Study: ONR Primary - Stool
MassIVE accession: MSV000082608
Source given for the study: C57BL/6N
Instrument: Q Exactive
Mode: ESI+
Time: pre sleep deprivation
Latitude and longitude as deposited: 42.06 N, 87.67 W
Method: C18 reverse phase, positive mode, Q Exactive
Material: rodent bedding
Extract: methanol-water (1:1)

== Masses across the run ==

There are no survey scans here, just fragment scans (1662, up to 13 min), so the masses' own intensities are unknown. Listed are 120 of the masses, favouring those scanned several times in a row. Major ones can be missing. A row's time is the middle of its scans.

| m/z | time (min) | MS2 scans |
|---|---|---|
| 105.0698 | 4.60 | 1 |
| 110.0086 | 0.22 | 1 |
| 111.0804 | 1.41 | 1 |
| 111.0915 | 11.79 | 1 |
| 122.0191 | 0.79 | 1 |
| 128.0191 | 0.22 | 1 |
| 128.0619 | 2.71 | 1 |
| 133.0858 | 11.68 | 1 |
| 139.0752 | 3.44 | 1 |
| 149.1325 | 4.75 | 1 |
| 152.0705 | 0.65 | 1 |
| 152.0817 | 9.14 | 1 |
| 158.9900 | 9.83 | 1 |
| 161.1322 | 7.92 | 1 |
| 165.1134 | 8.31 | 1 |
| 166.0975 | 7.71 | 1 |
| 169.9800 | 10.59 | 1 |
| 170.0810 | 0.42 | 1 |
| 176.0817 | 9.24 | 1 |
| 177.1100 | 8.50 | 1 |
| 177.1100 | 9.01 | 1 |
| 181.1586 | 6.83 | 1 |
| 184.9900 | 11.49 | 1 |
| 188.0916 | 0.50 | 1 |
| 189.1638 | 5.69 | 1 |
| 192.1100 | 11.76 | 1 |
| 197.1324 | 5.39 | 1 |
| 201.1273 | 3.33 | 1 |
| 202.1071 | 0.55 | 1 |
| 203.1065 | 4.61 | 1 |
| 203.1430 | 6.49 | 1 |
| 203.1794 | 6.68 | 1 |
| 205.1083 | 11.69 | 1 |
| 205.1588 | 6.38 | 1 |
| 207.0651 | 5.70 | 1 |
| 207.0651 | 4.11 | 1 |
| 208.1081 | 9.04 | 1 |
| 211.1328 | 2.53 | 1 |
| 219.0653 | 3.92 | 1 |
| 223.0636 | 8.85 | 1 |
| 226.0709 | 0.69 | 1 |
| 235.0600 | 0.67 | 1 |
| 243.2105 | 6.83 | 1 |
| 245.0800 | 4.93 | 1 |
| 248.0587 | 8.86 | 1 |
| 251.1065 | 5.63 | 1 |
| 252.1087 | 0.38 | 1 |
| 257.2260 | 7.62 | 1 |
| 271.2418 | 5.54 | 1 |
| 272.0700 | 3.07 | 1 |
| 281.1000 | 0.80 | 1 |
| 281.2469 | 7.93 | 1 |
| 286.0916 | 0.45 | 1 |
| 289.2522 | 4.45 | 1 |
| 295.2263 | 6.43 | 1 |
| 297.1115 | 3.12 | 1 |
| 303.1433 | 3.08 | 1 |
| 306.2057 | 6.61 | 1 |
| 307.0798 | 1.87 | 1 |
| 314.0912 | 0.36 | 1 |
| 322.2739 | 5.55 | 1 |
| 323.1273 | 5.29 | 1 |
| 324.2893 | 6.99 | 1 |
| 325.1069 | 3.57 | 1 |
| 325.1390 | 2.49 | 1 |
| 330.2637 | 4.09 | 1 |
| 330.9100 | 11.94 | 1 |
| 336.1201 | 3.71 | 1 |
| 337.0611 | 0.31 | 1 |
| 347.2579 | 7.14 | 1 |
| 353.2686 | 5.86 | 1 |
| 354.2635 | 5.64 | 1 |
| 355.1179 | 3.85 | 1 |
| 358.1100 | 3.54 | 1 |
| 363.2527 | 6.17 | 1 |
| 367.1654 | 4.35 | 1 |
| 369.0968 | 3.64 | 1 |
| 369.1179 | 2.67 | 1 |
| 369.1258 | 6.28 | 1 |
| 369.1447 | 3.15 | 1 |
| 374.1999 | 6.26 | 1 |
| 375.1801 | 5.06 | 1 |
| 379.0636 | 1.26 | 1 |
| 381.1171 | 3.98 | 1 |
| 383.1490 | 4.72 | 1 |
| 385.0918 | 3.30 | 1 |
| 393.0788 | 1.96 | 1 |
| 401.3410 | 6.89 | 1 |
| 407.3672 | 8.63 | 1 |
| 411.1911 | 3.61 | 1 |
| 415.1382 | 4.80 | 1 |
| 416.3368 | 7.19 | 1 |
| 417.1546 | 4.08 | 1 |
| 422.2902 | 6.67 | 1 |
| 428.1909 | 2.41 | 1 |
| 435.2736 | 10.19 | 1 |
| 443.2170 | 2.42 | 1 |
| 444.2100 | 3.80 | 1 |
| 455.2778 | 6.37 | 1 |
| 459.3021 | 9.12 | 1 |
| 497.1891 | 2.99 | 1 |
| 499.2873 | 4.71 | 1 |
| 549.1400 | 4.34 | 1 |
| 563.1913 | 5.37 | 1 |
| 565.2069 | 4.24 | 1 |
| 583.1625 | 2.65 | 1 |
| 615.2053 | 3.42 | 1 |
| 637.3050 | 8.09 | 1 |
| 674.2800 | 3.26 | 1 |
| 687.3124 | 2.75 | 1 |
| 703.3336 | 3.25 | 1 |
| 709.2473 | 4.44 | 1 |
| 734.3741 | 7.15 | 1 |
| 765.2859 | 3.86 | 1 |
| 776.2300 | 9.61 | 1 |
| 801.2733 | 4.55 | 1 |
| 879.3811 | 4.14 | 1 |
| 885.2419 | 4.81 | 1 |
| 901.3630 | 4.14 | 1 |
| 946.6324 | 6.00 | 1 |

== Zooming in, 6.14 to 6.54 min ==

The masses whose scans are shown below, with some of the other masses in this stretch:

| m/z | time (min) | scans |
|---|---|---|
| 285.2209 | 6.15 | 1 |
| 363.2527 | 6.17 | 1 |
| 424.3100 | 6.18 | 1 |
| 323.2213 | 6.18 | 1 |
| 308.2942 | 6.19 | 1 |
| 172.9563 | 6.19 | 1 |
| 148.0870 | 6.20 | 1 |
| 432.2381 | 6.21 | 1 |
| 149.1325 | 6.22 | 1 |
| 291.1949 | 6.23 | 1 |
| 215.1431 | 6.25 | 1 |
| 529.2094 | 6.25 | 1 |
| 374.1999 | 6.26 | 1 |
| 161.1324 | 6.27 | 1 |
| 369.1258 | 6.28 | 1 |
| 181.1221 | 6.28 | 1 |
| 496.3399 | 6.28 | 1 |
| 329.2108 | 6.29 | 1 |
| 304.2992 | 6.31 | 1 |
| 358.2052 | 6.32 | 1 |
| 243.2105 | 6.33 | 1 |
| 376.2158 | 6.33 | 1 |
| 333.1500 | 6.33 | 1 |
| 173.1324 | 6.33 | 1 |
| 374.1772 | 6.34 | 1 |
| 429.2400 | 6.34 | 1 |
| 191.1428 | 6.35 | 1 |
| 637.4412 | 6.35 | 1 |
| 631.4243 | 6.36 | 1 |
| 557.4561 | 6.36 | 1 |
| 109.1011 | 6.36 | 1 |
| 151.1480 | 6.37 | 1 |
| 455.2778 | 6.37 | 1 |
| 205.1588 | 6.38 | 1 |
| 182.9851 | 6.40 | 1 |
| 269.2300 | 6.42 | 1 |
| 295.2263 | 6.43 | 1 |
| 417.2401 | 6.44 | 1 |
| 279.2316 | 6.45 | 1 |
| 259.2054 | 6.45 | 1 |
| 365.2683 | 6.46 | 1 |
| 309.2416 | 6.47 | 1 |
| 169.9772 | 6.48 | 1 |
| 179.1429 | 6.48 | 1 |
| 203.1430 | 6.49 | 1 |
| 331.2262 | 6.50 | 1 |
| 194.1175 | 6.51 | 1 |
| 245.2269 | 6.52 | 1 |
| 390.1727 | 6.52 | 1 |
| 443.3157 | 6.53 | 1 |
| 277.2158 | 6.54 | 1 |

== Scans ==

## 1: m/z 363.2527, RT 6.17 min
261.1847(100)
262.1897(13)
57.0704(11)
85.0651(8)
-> Ion formula C22H35O4+; adduct and structure open.
Peak assignments:
  m/z 57.0704 C4H9+
  m/z 85.0651 C5H9O+
  m/z 261.1847 C17H25O2+ loss of C5H10O2

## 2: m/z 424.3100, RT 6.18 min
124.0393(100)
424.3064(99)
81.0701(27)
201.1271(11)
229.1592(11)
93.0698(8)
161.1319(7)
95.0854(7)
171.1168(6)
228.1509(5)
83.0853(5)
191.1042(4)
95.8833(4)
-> Fragments with one fitting formula: 171.1168 C13H15+, 161.1319 C12H17+, 124.0393 C6H6NO2+, 95.0854 C7H11+, 93.0698 C7H9+, 81.0701 C6H9+.

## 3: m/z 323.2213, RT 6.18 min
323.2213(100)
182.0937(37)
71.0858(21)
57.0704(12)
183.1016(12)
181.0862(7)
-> Ion C19H31O4+, likely [M+H]+ of C19H30O4; structure open. Likely class: Pyrans.
Peak assignments:
  m/z 57.0704 C4H9+
  m/z 71.0858 C5H11+
  m/z 181.0862 C10H13O3+ loss of C9H18O
  m/z 182.0937 C10H14O3+•
  m/z 183.1016 C10H15O3+ loss of C9H16O
  m/z 323.2213 precursor

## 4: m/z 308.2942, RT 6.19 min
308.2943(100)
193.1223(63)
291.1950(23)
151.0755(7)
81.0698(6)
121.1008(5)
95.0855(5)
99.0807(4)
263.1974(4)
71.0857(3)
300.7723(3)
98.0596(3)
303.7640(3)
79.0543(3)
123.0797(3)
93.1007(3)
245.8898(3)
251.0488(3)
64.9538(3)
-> Ion formula C20H38NO+; adduct and structure open. A better scan would help confirm this.

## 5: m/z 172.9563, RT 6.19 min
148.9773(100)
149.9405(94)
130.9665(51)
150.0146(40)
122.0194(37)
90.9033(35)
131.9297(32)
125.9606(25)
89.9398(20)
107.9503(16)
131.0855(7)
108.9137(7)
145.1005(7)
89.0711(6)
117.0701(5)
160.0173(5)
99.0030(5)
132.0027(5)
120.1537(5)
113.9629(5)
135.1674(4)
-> Reads as inorganic or metal-containing ion.

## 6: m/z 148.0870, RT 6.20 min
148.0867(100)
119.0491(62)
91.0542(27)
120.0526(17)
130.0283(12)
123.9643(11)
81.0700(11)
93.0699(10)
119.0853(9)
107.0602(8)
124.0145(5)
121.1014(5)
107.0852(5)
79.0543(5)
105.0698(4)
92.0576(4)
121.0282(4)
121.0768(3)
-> Ion C8H10N3+, likely [M+H]+ of C8H9N3; structure open.

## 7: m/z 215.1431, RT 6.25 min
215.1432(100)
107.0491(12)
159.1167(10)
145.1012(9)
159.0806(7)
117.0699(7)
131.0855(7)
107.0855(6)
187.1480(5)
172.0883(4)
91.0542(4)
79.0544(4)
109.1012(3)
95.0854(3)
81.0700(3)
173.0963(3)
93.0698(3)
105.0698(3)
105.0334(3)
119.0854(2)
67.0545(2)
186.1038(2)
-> Ion formula C15H19O+; adduct and structure open.
Peak assignments:
  m/z 67.0545 C5H7+ loss of C10H12O
  m/z 79.0544 C6H7+ loss of C9H12O
  m/z 81.0700 C6H9+ loss of C9H10O
  m/z 91.0542 C7H7+ loss of C8H12O
  m/z 93.0698 C7H9+ loss of C8H10O
  m/z 95.0854 C7H11+ loss of C8H8O
  m/z 105.0334 C7H5O+ loss of C8H14
  m/z 105.0698 C8H9+ loss of C7H10O
  m/z 107.0491 C7H7O+ loss of C8H12
  m/z 107.0855 C8H11+ loss of C7H8O
  m/z 109.1012 C8H13+ loss of C7H6O
  m/z 117.0699 C9H9+ loss of C6H10O
  m/z 119.0854 C9H11+ loss of C6H8O
  m/z 131.0855 C10H11+ loss of C5H8O
  m/z 145.1012 C11H13+ loss of C4H6O
  m/z 159.0806 C11H11O+ loss of C4H8
  m/z 159.1167 C12H15+ loss of C3H4O
  m/z 172.0883 C12H12O+•
  m/z 173.0963 C12H13O+ loss of C3H6
  m/z 186.1038 C13H14O+•
  m/z 187.1480 C14H19+ loss of CO
  m/z 215.1432 precursor

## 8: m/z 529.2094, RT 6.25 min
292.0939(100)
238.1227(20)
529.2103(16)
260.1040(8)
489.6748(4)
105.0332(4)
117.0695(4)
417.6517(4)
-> [M+Na]+ of C32H30N2O4; best candidate, uncertain: Asperphenamate, O=C(NC(COC(=O)C(Cc1ccccc1)NC(=O)c1ccccc1)Cc1ccccc1)c1ccccc1. Likely class: Carboxylic acids and derivatives.
Structure candidates for C32H30N2O4 [M+Na]+, most likely first:
  Asperphenamate, O=C(NC(COC(=O)C(Cc1ccccc1)NC(=O)c1ccccc1)Cc1ccccc1)c1ccccc1: 0.66
  Aurantiamide benzoate, O=C(NC(Cc1ccccc1)C(=O)NC(COC(=O)c1ccccc1)Cc1ccccc1)c1ccccc1: 0.04
  not listed: 0.30
Peak assignments:
  m/z 105.0332 C7H5O+
  m/z 117.0695 C9H9+
  m/z 238.1227 C16H16NO+
  m/z 260.1040 C16H15NNaO+
  m/z 292.0939 C16H15NNaO3+
  m/z 529.2103 precursor

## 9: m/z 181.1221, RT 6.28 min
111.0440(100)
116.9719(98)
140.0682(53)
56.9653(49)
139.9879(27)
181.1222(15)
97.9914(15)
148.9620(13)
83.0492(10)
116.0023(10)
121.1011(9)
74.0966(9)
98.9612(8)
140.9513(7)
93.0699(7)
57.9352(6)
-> Ion formula C11H17O2+; adduct and structure open. Some main peaks are unassigned, so the spectrum may be mixed.

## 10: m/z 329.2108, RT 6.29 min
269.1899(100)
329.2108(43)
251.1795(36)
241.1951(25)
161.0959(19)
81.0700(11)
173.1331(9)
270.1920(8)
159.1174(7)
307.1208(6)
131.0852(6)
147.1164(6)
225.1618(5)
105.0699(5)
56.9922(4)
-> Ion formula C21H29O3+; adduct and structure open.
Peak assignments:
  m/z 81.0700 C6H9+
  m/z 105.0699 C8H9+
  m/z 131.0852 C10H11+ loss of C11H18O3
  m/z 147.1164 C11H15+ loss of C10H14O3
  m/z 159.1174 C12H15+ loss of C9H14O3
  m/z 161.0959 C11H13O+ loss of C10H16O2
  m/z 173.1331 C13H17+ loss of C8H12O3
  m/z 241.1951 C18H25+ loss of C3H4O3
  m/z 251.1795 C19H23+ loss of C2H6O3
  m/z 269.1899 C19H25O+ loss of C2H4O2
  m/z 329.2108 precursor

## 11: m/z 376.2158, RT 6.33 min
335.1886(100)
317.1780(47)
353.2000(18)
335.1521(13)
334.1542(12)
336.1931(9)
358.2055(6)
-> Formula candidates: C18H34NO5S+, score 0.16.

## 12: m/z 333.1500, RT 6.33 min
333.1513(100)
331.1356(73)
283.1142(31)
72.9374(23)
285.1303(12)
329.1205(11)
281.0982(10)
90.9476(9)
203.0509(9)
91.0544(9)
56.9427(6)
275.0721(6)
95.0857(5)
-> Fragments with one fitting formula: 95.0857 C7H11+, 91.0544 C7H7+.

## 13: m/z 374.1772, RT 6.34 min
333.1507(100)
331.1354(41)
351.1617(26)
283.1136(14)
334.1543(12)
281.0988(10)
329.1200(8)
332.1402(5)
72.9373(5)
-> Probably not a sample metabolite as such: iron adduct ion, FeC17H35N2OCl+.

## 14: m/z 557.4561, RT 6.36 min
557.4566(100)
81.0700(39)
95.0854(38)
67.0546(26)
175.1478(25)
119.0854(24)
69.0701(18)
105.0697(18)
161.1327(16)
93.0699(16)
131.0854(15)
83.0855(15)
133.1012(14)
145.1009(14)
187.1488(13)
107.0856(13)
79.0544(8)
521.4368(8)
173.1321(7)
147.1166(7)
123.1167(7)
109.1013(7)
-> Ion formula C36H61O4+; adduct and structure open. Likely class: Fatty Acyls.
Peak assignments:
  m/z 67.0546 C5H7+
  m/z 69.0701 C5H9+
  m/z 79.0544 C6H7+
  m/z 81.0700 C6H9+
  m/z 83.0855 C6H11+
  m/z 93.0699 C7H9+
  m/z 95.0854 C7H11+
  m/z 105.0697 C8H9+
  m/z 107.0856 C8H11+
  m/z 109.1013 C8H13+
  m/z 119.0854 C9H11+
  m/z 123.1167 C9H15+
  m/z 131.0854 C10H11+
  m/z 133.1012 C10H13+
  m/z 145.1009 C11H13+
  m/z 147.1166 C11H15+
  m/z 161.1327 C12H17+
  m/z 173.1321 C13H17+
  m/z 175.1478 C13H19+
  m/z 187.1488 C14H19+
  m/z 521.4368 C36H57O2+ loss of 2 H2O
  m/z 557.4566 precursor

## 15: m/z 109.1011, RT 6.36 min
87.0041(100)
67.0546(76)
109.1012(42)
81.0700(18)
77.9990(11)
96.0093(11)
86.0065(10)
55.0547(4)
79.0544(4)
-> Ion formula C8H13+; adduct and structure open.

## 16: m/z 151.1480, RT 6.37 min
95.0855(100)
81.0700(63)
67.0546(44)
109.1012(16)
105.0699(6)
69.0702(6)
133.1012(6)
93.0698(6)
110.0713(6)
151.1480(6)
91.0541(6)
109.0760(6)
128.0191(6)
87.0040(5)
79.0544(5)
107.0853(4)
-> Ion formula C11H19+; adduct and structure open.
Structure candidates for C11H20O [M+H-H2O]+, most likely first:
  CC=CC=CC(O)CCCCC (in silico): 0.04
  undeca-1,3-dien-5-ol, C=CC=CC(O)CCCCCC: 0.04
  not listed: 0.92
Peak assignments:
  m/z 67.0546 C5H7+ loss of C6H12
  m/z 69.0702 C5H9+ loss of C6H10
  m/z 79.0544 C6H7+ loss of C5H12
  m/z 81.0700 C6H9+ loss of C5H10
  m/z 93.0698 C7H9+ loss of C4H10
  m/z 95.0855 C7H11+ loss of C4H8
  m/z 107.0853 C8H11+ loss of C3H8
  m/z 109.1012 C8H13+ loss of C3H6
  m/z 151.1480 precursor

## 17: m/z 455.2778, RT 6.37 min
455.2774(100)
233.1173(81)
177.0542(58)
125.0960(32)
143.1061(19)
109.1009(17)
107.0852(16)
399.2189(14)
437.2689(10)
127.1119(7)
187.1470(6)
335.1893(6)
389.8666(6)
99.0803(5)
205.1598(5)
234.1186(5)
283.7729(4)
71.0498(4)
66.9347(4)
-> Ion formula C28H39O5+; adduct and structure open.
Peak assignments:
  m/z 71.0498 C4H7O+
  m/z 99.0803 C6H11O+
  m/z 107.0852 C8H11+
  m/z 109.1009 C8H13+
  m/z 125.0960 C8H13O+
  m/z 127.1119 C8H15O+
  m/z 143.1061 C8H15O2+
  m/z 177.0542 C10H9O3+
  m/z 233.1173 C14H17O3+
  m/z 437.2689 C28H37O4+ loss of H2O
  m/z 455.2774 precursor

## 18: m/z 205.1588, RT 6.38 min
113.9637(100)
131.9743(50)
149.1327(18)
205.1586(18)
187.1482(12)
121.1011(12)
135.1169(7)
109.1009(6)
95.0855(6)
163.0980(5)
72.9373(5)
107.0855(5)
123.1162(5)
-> Ion formula C14H21O+; adduct and structure open. Some main peaks are unassigned, so the spectrum may be mixed.

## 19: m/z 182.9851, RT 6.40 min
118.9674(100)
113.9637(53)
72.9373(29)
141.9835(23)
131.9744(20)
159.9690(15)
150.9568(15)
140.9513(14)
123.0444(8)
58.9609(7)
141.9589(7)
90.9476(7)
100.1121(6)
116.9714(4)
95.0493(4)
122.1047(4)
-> Reads as inorganic or metal-containing ion.

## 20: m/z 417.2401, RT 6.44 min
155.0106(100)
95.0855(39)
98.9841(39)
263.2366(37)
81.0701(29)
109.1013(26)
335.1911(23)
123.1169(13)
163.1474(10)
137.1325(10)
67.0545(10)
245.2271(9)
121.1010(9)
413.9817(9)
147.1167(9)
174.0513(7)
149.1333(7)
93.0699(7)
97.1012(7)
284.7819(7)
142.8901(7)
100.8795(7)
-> Tentative composition C21H38O6P+.
Structure candidates for C21H37O6P [M+H]+, most likely first:
  CPA(18:2(9Z,12Z)/0:0), CCCCCC=CCC=CCCCCCCCC(=O)OCC1COP(=O)(O)O1: 0.43
  not listed: 0.57
Peak assignments:
  m/z 67.0545 C5H7+
  m/z 81.0701 C6H9+
  m/z 93.0699 C7H9+
  m/z 95.0855 C7H11+
  m/z 97.1012 C7H13+
  m/z 98.9841 H4O4P+
  m/z 109.1013 C8H13+
  m/z 121.1010 C9H13+
  m/z 123.1169 C9H15+
  m/z 137.1325 C10H17+
  m/z 147.1167 C11H15+
  m/z 149.1333 C11H17+
  m/z 155.0106 C3H8O5P+
  m/z 163.1474 C12H19+
  m/z 245.2271 C18H29+ loss of C3H9O6P
  m/z 263.2366 C18H31O+ loss of C3H7O5P

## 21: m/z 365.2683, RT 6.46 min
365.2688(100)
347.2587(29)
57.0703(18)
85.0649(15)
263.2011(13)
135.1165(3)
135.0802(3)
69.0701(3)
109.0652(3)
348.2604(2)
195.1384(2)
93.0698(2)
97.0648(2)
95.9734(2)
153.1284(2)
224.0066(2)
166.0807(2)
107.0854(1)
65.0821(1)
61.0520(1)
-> Ion formula C22H37O4+; adduct and structure open.
Peak assignments:
  m/z 57.0703 C4H9+
  m/z 69.0701 C5H9+
  m/z 85.0649 C5H9O+
  m/z 93.0698 C7H9+
  m/z 97.0648 C6H9O+
  m/z 107.0854 C8H11+
  m/z 109.0652 C7H9O+
  m/z 135.0802 C9H11O+
  m/z 135.1165 C10H15+
  m/z 195.1384 C12H19O2+ loss of C10H18O2
  m/z 263.2011 C17H27O2+ loss of C5H10O2
  m/z 347.2587 C22H35O3+ loss of H2O
  m/z 365.2688 precursor

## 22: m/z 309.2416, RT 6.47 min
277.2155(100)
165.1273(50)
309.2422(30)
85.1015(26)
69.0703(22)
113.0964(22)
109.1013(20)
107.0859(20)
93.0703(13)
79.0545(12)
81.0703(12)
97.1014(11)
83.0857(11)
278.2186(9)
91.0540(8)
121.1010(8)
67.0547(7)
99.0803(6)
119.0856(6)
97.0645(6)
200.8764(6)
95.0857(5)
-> Ion formula C19H33O3+; adduct and structure open.
Peak assignments:
  m/z 67.0547 C5H7+
  m/z 69.0703 C5H9+
  m/z 79.0545 C6H7+
  m/z 81.0703 C6H9+
  m/z 83.0857 C6H11+
  m/z 85.1015 C6H13+
  m/z 91.0540 C7H7+
  m/z 93.0703 C7H9+
  m/z 95.0857 C7H11+
  m/z 97.0645 C6H9O+
  m/z 97.1014 C7H13+
  m/z 99.0803 C6H11O+
  m/z 107.0859 C8H11+
  m/z 109.1013 C8H13+
  m/z 113.0964 C7H13O+ loss of C12H20O2
  m/z 119.0856 C9H11+ loss of C10H22O3
  m/z 121.1010 C9H13+ loss of C10H20O3
  m/z 165.1273 C11H17O+ loss of C8H16O2
  m/z 277.2155 C18H29O2+ loss of CH4O
  m/z 309.2422 precursor

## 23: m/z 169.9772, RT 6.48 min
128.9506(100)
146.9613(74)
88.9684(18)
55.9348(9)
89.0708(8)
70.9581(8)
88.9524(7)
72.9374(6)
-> Reads as inorganic or metal-containing ion.

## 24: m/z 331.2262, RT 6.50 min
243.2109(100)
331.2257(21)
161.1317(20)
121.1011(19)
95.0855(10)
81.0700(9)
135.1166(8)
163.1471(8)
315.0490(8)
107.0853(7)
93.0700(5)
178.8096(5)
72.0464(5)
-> Ion formula C21H31O3+; adduct and structure open.
Peak assignments:
  m/z 81.0700 C6H9+
  m/z 93.0700 C7H9+
  m/z 95.0855 C7H11+
  m/z 107.0853 C8H11+
  m/z 121.1011 C9H13+
  m/z 135.1166 C10H15+ loss of C11H16O3
  m/z 161.1317 C12H17+ loss of C9H14O3
  m/z 163.1471 C12H19+ loss of C9H12O3
  m/z 243.2109 C18H27+ loss of C3H4O3
  m/z 331.2257 precursor

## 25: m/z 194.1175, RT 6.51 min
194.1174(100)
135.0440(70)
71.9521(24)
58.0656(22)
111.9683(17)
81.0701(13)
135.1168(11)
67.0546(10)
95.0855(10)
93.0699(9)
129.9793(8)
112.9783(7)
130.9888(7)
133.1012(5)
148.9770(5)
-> Ion C11H16NO2+, likely [M]+ of C11H16NO2; structure open.
Structure candidates for C11H16NO2 [M]+, most likely first:
  (4-carboxyphenyl)methyl-trimethylazanium, C[N+](C)(C)Cc1ccc(C(=O)O)cc1: 0.48
  (3-carboxyphenyl)methyl-trimethylazanium, C[N+](C)(C)Cc1cccc(C(=O)O)c1: 0.03
  not listed: 0.49
Peak assignments:
  m/z 58.0656 C3H8N+ loss of C8H8O2
  m/z 67.0546 C5H7+ loss of C6H9NO2
  m/z 81.0701 C6H9+ loss of C5H7NO2
  m/z 93.0699 C7H9+ loss of C4H7NO2
  m/z 95.0855 C7H11+ loss of C4H5NO2
  m/z 133.1012 C10H13+ loss of CH3NO2
  m/z 135.0440 C8H7O2+ loss of C3H9N
  m/z 135.1168 C10H15+ loss of CHNO2
  m/z 194.1174 precursor

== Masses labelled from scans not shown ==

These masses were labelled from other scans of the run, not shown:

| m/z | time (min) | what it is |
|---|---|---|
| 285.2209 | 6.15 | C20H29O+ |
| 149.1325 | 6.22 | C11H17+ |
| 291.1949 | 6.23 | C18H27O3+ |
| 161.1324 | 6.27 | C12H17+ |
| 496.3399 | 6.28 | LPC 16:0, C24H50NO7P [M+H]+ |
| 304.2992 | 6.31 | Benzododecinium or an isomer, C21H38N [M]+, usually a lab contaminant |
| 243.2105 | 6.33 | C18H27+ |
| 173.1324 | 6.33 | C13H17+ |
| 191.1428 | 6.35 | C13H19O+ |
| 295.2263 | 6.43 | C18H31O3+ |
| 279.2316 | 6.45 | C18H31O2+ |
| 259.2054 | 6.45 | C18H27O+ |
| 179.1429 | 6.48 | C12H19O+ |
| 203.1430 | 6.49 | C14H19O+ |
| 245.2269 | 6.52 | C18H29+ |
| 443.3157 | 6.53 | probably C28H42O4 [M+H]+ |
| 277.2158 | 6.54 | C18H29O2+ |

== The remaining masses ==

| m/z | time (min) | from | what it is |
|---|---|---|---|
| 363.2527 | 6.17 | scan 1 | C22H35O4+ |
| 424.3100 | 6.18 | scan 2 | no label |
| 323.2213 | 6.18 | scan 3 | probably C19H30O4 [M+H]+ |
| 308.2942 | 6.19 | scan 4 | probably C20H38NO+ |
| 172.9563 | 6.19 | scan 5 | probably an inorganic or metal-containing ion |
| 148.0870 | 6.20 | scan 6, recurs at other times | probably C8H9N3 [M+H]+ (perhaps background, or a peak's tail) |
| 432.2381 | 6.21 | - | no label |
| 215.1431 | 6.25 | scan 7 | C15H19O+ |
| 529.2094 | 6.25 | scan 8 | tentatively Asperphenamate, C32H30N2O4 [M+Na]+ |
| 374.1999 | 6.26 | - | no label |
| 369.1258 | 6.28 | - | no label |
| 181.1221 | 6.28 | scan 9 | probably C11H17O2+ (the spectrum may be mixed) |
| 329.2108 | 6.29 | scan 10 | C21H29O3+ |
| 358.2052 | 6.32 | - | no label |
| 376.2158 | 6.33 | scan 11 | no label |
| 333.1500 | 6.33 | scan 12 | no label |
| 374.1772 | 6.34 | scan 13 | probably an iron adduct ion |
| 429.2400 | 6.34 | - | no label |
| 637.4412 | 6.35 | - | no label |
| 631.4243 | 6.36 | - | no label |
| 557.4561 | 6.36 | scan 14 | C36H61O4+ |
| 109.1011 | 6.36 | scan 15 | probably C8H13+ |
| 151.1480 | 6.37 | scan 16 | C11H19+ |
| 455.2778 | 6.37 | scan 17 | C28H39O5+ |
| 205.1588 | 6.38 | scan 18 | probably C14H21O+ (the spectrum may be mixed) |
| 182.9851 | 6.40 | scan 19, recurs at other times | probably an inorganic or metal-containing ion (perhaps background, or a peak's tail) |
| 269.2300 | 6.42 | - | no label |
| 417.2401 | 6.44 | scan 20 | tentatively C21H38O6P+ |
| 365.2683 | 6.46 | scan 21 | C22H37O4+ |
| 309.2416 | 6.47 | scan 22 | C19H33O3+ |
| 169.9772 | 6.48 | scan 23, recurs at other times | probably an inorganic or metal-containing ion (perhaps background, or a peak's tail) |
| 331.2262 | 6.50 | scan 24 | C21H31O3+ |
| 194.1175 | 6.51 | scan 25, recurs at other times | probably C11H16NO2 [M]+ (perhaps background, or a peak's tail) |
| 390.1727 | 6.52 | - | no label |